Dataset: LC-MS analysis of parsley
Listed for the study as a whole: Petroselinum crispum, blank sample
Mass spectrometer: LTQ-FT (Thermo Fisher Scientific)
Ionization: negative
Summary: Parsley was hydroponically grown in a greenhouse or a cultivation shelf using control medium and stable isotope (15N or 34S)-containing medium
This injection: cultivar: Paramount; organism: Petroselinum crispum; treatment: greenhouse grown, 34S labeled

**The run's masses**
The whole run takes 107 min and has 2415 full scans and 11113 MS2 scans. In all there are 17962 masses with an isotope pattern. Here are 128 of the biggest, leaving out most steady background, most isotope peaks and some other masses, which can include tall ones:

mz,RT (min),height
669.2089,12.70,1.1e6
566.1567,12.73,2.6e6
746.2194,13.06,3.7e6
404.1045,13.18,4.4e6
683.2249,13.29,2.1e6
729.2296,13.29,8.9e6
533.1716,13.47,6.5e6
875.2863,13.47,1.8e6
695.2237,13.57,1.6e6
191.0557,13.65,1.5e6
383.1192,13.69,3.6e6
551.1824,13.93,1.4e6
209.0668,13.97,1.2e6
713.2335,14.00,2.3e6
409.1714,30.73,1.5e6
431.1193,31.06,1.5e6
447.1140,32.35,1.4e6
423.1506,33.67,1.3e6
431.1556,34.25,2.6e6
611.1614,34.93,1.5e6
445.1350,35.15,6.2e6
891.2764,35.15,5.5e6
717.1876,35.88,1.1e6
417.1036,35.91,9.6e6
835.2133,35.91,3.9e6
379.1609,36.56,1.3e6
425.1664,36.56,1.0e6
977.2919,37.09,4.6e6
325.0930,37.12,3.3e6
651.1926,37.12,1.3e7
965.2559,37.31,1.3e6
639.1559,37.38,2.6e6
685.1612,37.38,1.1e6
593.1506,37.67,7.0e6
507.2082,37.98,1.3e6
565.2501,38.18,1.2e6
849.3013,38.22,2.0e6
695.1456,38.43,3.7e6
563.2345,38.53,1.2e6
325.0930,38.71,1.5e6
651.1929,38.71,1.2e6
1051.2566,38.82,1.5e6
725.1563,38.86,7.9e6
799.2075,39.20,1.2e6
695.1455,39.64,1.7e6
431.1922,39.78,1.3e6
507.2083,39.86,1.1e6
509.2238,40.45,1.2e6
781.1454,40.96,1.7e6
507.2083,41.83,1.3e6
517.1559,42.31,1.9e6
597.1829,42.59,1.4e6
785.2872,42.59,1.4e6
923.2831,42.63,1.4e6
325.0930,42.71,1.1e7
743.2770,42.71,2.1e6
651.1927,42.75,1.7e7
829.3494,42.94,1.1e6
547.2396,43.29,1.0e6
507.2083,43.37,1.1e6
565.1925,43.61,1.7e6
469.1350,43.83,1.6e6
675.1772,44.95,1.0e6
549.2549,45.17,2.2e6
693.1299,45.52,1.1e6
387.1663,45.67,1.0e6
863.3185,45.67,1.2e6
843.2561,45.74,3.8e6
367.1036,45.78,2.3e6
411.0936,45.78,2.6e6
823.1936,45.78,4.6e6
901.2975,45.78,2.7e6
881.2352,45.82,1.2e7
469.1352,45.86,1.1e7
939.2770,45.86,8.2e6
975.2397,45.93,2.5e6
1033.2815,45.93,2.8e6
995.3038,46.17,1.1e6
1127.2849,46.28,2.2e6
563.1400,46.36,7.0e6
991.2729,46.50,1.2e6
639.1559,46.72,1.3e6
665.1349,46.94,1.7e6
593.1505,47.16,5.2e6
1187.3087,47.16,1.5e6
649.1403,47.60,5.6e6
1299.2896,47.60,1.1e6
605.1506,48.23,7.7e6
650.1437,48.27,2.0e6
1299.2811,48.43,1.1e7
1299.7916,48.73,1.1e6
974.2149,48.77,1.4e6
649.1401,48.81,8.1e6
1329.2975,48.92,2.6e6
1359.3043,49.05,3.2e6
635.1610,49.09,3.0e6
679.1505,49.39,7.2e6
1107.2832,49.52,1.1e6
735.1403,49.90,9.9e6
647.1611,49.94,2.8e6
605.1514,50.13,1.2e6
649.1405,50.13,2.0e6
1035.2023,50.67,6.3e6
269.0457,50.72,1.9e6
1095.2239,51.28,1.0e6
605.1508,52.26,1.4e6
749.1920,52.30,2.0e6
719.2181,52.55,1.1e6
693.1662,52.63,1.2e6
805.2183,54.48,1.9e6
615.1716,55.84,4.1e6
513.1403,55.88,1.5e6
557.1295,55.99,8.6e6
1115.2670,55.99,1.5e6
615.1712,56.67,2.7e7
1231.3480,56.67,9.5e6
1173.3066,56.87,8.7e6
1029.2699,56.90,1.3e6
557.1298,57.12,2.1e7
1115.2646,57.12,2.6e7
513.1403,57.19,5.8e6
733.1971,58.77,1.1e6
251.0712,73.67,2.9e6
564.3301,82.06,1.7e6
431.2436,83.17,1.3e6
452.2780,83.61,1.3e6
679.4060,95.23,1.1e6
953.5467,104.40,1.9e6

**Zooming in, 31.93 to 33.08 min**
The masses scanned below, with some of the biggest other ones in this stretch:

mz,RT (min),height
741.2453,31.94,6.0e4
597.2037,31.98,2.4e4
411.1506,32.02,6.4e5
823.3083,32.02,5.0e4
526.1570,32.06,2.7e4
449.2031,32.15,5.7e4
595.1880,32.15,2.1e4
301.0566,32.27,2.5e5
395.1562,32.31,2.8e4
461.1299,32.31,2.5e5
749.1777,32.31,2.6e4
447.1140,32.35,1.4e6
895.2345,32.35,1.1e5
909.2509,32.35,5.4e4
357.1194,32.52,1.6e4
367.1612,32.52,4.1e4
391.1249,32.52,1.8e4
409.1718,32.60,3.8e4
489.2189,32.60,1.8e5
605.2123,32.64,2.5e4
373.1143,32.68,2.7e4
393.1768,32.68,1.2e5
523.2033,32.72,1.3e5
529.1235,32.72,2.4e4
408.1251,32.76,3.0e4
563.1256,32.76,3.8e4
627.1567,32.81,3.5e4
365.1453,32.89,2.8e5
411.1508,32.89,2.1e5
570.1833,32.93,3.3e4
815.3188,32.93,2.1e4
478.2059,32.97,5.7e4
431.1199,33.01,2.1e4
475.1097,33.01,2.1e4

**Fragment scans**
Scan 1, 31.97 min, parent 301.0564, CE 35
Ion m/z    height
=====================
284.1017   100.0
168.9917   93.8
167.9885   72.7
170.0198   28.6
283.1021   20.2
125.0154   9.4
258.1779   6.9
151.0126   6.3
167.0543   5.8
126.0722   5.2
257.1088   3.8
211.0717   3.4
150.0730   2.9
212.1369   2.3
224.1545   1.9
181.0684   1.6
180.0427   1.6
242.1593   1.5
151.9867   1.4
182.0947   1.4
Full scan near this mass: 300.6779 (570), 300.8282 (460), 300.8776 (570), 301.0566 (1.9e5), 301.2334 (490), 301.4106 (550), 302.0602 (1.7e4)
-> Ion formula C12H13O9-; adduct and structure open. A better scan would help confirm this. Much of the strong signal is not assigned to this ion.

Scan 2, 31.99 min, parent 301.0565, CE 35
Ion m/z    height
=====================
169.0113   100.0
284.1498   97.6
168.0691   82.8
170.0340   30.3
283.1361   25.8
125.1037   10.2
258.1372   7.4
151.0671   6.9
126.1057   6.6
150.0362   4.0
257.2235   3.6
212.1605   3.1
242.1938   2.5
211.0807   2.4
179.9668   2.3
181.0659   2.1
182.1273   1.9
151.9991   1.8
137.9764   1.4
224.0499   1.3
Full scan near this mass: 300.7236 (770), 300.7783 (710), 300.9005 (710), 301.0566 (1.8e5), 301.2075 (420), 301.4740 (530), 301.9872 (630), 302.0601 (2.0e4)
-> Ion formula C12H13O9-; adduct and structure open. A better scan would help confirm this. Much of the strong signal is not assigned to this ion.

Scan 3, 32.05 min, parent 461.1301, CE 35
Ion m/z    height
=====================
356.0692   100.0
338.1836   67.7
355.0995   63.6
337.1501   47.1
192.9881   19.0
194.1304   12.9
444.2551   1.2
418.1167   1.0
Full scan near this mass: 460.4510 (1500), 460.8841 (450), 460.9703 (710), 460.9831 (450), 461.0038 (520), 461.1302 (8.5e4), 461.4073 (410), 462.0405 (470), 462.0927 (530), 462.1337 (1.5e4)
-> Ranked ion formulas (unconfirmed): C23H26ClN2O4S- 0.09. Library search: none.

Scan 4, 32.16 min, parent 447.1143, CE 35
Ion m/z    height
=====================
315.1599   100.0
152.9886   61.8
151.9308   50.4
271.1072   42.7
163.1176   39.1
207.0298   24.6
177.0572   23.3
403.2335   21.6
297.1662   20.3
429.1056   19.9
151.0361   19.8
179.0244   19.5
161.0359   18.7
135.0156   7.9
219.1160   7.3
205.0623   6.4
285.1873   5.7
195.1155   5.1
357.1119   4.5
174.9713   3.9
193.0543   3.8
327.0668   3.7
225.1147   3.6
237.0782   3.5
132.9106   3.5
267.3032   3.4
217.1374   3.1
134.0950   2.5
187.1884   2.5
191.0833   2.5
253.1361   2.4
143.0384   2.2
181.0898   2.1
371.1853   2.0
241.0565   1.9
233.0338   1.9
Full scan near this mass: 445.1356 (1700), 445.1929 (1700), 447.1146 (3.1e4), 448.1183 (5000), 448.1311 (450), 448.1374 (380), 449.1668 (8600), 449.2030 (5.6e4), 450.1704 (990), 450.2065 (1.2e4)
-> Tentative composition C18H23O13-. A better scan would help confirm this. Much of the strong signal is not assigned to this ion.

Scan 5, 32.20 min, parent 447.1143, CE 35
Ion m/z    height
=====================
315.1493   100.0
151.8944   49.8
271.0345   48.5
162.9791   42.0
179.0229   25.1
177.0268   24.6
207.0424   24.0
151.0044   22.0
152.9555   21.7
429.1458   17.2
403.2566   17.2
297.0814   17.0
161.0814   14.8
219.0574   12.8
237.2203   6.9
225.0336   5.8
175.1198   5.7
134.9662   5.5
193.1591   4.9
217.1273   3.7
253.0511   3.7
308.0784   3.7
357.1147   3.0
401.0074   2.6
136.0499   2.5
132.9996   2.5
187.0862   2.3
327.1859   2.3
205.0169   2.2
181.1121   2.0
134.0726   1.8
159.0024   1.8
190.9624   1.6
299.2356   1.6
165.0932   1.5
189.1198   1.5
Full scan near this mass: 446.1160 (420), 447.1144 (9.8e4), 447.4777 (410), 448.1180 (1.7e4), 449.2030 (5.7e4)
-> Tentative composition C18H23O13-. A better scan would help confirm this. Much of the strong signal is not assigned to this ion.

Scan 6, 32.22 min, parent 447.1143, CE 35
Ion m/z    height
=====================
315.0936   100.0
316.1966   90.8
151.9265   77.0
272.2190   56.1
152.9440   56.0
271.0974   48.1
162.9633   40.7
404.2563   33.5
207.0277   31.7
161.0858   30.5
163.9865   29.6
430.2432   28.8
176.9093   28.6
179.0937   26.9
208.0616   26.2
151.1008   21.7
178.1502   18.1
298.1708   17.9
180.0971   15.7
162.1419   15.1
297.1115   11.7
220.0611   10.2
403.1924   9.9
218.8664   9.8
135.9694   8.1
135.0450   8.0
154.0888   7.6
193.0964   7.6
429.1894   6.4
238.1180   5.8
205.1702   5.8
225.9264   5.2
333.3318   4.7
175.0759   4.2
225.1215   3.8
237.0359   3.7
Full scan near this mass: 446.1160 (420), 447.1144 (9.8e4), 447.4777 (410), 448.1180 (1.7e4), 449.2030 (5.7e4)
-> Tentative composition C18H23O13-. A better scan would help confirm this. Much of the strong signal is not assigned to this ion.

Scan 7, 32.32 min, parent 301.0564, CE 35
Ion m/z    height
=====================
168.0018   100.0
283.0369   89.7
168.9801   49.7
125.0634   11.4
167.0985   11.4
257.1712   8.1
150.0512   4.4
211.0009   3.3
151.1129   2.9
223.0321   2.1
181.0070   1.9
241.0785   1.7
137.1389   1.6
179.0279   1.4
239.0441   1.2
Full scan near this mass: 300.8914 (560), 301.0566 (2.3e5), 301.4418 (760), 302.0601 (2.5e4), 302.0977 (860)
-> Ion formula C12H13O9-; adduct and structure open. A better scan would help confirm this. Much of the strong signal is not assigned to this ion.

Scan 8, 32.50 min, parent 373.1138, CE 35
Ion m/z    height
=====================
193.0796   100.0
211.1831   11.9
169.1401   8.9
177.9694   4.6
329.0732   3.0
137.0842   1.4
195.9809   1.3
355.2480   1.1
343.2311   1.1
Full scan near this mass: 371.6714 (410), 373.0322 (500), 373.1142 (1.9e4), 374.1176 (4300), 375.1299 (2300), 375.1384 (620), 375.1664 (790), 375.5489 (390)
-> Tentative composition C16H21O10-. A better scan would help confirm this. Much of the strong signal is not assigned to this ion.

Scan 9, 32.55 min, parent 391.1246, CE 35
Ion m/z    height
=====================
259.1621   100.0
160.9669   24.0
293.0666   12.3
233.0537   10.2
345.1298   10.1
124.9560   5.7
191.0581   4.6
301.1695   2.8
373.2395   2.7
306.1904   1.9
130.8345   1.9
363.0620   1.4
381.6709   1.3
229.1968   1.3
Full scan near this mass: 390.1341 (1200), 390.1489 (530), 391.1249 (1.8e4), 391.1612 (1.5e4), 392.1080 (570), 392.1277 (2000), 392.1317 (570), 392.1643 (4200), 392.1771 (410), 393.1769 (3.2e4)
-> Tentative composition C16H23O11-. Another ion of the same compound would help confirm this. Much of the strong signal is not assigned to this ion.

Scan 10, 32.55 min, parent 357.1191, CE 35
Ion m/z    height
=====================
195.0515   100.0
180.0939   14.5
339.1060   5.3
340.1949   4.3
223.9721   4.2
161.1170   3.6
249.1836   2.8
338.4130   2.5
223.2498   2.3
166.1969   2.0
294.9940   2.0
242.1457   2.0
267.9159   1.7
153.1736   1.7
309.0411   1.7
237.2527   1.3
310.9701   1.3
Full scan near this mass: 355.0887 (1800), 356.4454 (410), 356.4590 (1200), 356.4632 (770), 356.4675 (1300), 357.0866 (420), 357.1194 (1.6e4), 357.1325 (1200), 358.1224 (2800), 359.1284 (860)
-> Ranked ion formulas (unconfirmed): C16H21O9- 0.91. Top candidate: [M-H]- of C16H22O9. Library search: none.

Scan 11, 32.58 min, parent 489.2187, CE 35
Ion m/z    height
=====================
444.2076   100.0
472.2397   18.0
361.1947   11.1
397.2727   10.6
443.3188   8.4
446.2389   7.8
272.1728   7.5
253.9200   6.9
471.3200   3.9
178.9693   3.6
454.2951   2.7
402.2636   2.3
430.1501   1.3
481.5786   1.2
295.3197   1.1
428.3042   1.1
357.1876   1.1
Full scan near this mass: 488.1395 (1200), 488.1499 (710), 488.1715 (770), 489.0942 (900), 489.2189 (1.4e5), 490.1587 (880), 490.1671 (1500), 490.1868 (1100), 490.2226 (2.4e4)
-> Ranked ion formulas (unconfirmed): C32H29N2O3- 0.23. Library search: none.

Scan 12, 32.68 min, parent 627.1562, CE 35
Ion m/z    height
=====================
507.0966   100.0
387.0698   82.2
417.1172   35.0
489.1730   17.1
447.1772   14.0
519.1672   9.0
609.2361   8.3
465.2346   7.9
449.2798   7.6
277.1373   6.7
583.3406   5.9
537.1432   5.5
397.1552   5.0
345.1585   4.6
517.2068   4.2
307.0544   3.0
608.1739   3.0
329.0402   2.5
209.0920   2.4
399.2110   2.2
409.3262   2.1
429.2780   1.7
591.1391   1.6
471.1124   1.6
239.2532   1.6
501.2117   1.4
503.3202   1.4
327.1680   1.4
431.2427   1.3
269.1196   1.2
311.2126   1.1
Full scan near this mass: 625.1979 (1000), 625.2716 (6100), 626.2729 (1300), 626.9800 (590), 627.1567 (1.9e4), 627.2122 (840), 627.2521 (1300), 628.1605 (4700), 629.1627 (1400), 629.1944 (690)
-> Tentative composition C27H31O17-. A better scan would help confirm this.

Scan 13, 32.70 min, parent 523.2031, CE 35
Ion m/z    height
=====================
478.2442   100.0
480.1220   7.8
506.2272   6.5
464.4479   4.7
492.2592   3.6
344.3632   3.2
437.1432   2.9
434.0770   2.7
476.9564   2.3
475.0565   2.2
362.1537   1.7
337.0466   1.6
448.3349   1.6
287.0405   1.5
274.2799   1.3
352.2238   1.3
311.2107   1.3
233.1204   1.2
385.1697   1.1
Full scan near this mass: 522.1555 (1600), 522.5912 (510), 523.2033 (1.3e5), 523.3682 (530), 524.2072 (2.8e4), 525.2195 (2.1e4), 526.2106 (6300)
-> Tentative composition C22H35O14-. A better scan would help confirm this. Much of the strong signal is not assigned to this ion.

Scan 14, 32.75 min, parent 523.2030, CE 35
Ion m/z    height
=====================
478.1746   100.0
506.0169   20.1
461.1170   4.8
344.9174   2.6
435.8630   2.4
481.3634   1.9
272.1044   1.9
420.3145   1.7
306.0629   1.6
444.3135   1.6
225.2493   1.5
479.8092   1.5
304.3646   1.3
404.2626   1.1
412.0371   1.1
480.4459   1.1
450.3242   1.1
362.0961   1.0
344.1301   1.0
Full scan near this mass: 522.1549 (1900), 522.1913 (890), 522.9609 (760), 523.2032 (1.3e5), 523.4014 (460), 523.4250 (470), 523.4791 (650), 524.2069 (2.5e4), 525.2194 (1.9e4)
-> Tentative composition C22H35O14-. A better scan would help confirm this. Much of the strong signal is not assigned to this ion.

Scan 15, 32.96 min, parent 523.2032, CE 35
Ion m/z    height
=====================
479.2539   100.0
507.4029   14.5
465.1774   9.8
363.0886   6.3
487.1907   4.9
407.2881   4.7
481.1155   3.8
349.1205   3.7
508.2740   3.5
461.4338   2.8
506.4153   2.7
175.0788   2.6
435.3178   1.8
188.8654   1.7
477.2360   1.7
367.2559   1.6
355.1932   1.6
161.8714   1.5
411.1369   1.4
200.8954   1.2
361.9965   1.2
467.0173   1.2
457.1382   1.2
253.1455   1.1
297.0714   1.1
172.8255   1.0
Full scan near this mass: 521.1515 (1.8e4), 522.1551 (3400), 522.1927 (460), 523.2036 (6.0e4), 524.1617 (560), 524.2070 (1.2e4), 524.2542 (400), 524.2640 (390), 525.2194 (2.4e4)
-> Tentative composition C22H35O14-. A better scan would help confirm this. Much of the strong signal is not assigned to this ion.

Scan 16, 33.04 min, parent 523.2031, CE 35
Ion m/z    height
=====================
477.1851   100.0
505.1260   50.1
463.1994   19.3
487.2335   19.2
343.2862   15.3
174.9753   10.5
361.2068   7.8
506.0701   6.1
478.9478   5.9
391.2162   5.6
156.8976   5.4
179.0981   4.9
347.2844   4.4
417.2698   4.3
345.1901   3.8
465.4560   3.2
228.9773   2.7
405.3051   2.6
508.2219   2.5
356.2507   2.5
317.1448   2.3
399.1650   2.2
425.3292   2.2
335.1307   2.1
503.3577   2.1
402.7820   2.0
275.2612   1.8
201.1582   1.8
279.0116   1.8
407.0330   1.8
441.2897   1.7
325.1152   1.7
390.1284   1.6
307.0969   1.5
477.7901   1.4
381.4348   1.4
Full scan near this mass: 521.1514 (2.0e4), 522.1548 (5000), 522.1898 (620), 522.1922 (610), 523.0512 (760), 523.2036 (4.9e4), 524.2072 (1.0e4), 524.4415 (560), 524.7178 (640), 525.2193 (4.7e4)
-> Tentative composition C22H35O14-. A better scan would help confirm this. Much of the strong signal is not assigned to this ion.

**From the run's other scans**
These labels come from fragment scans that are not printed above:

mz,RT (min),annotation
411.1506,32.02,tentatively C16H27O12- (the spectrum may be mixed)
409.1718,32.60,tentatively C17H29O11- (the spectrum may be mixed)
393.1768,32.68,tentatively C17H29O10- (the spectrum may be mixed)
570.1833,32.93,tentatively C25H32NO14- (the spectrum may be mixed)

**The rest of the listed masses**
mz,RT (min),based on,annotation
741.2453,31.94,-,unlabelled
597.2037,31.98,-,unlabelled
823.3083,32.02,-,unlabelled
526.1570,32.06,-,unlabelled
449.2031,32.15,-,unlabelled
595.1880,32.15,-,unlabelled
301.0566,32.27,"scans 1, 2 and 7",probably C12H13O9- (the spectrum may be mixed)
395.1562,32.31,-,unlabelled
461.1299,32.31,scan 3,unlabelled
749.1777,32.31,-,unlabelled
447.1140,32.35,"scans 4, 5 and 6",tentatively C18H23O13- (the spectrum may be mixed)
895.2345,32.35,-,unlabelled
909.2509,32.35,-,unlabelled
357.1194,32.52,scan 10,unlabelled
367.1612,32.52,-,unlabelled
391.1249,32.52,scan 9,tentatively C16H23O11- (the spectrum may be mixed)
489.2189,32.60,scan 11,unlabelled
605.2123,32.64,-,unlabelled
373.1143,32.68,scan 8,tentatively C16H21O10- (the spectrum may be mixed)
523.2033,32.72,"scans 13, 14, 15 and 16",tentatively C22H35O14- (the spectrum may be mixed)
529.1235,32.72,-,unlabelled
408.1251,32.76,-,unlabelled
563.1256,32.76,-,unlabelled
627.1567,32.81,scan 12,tentatively C27H31O17-
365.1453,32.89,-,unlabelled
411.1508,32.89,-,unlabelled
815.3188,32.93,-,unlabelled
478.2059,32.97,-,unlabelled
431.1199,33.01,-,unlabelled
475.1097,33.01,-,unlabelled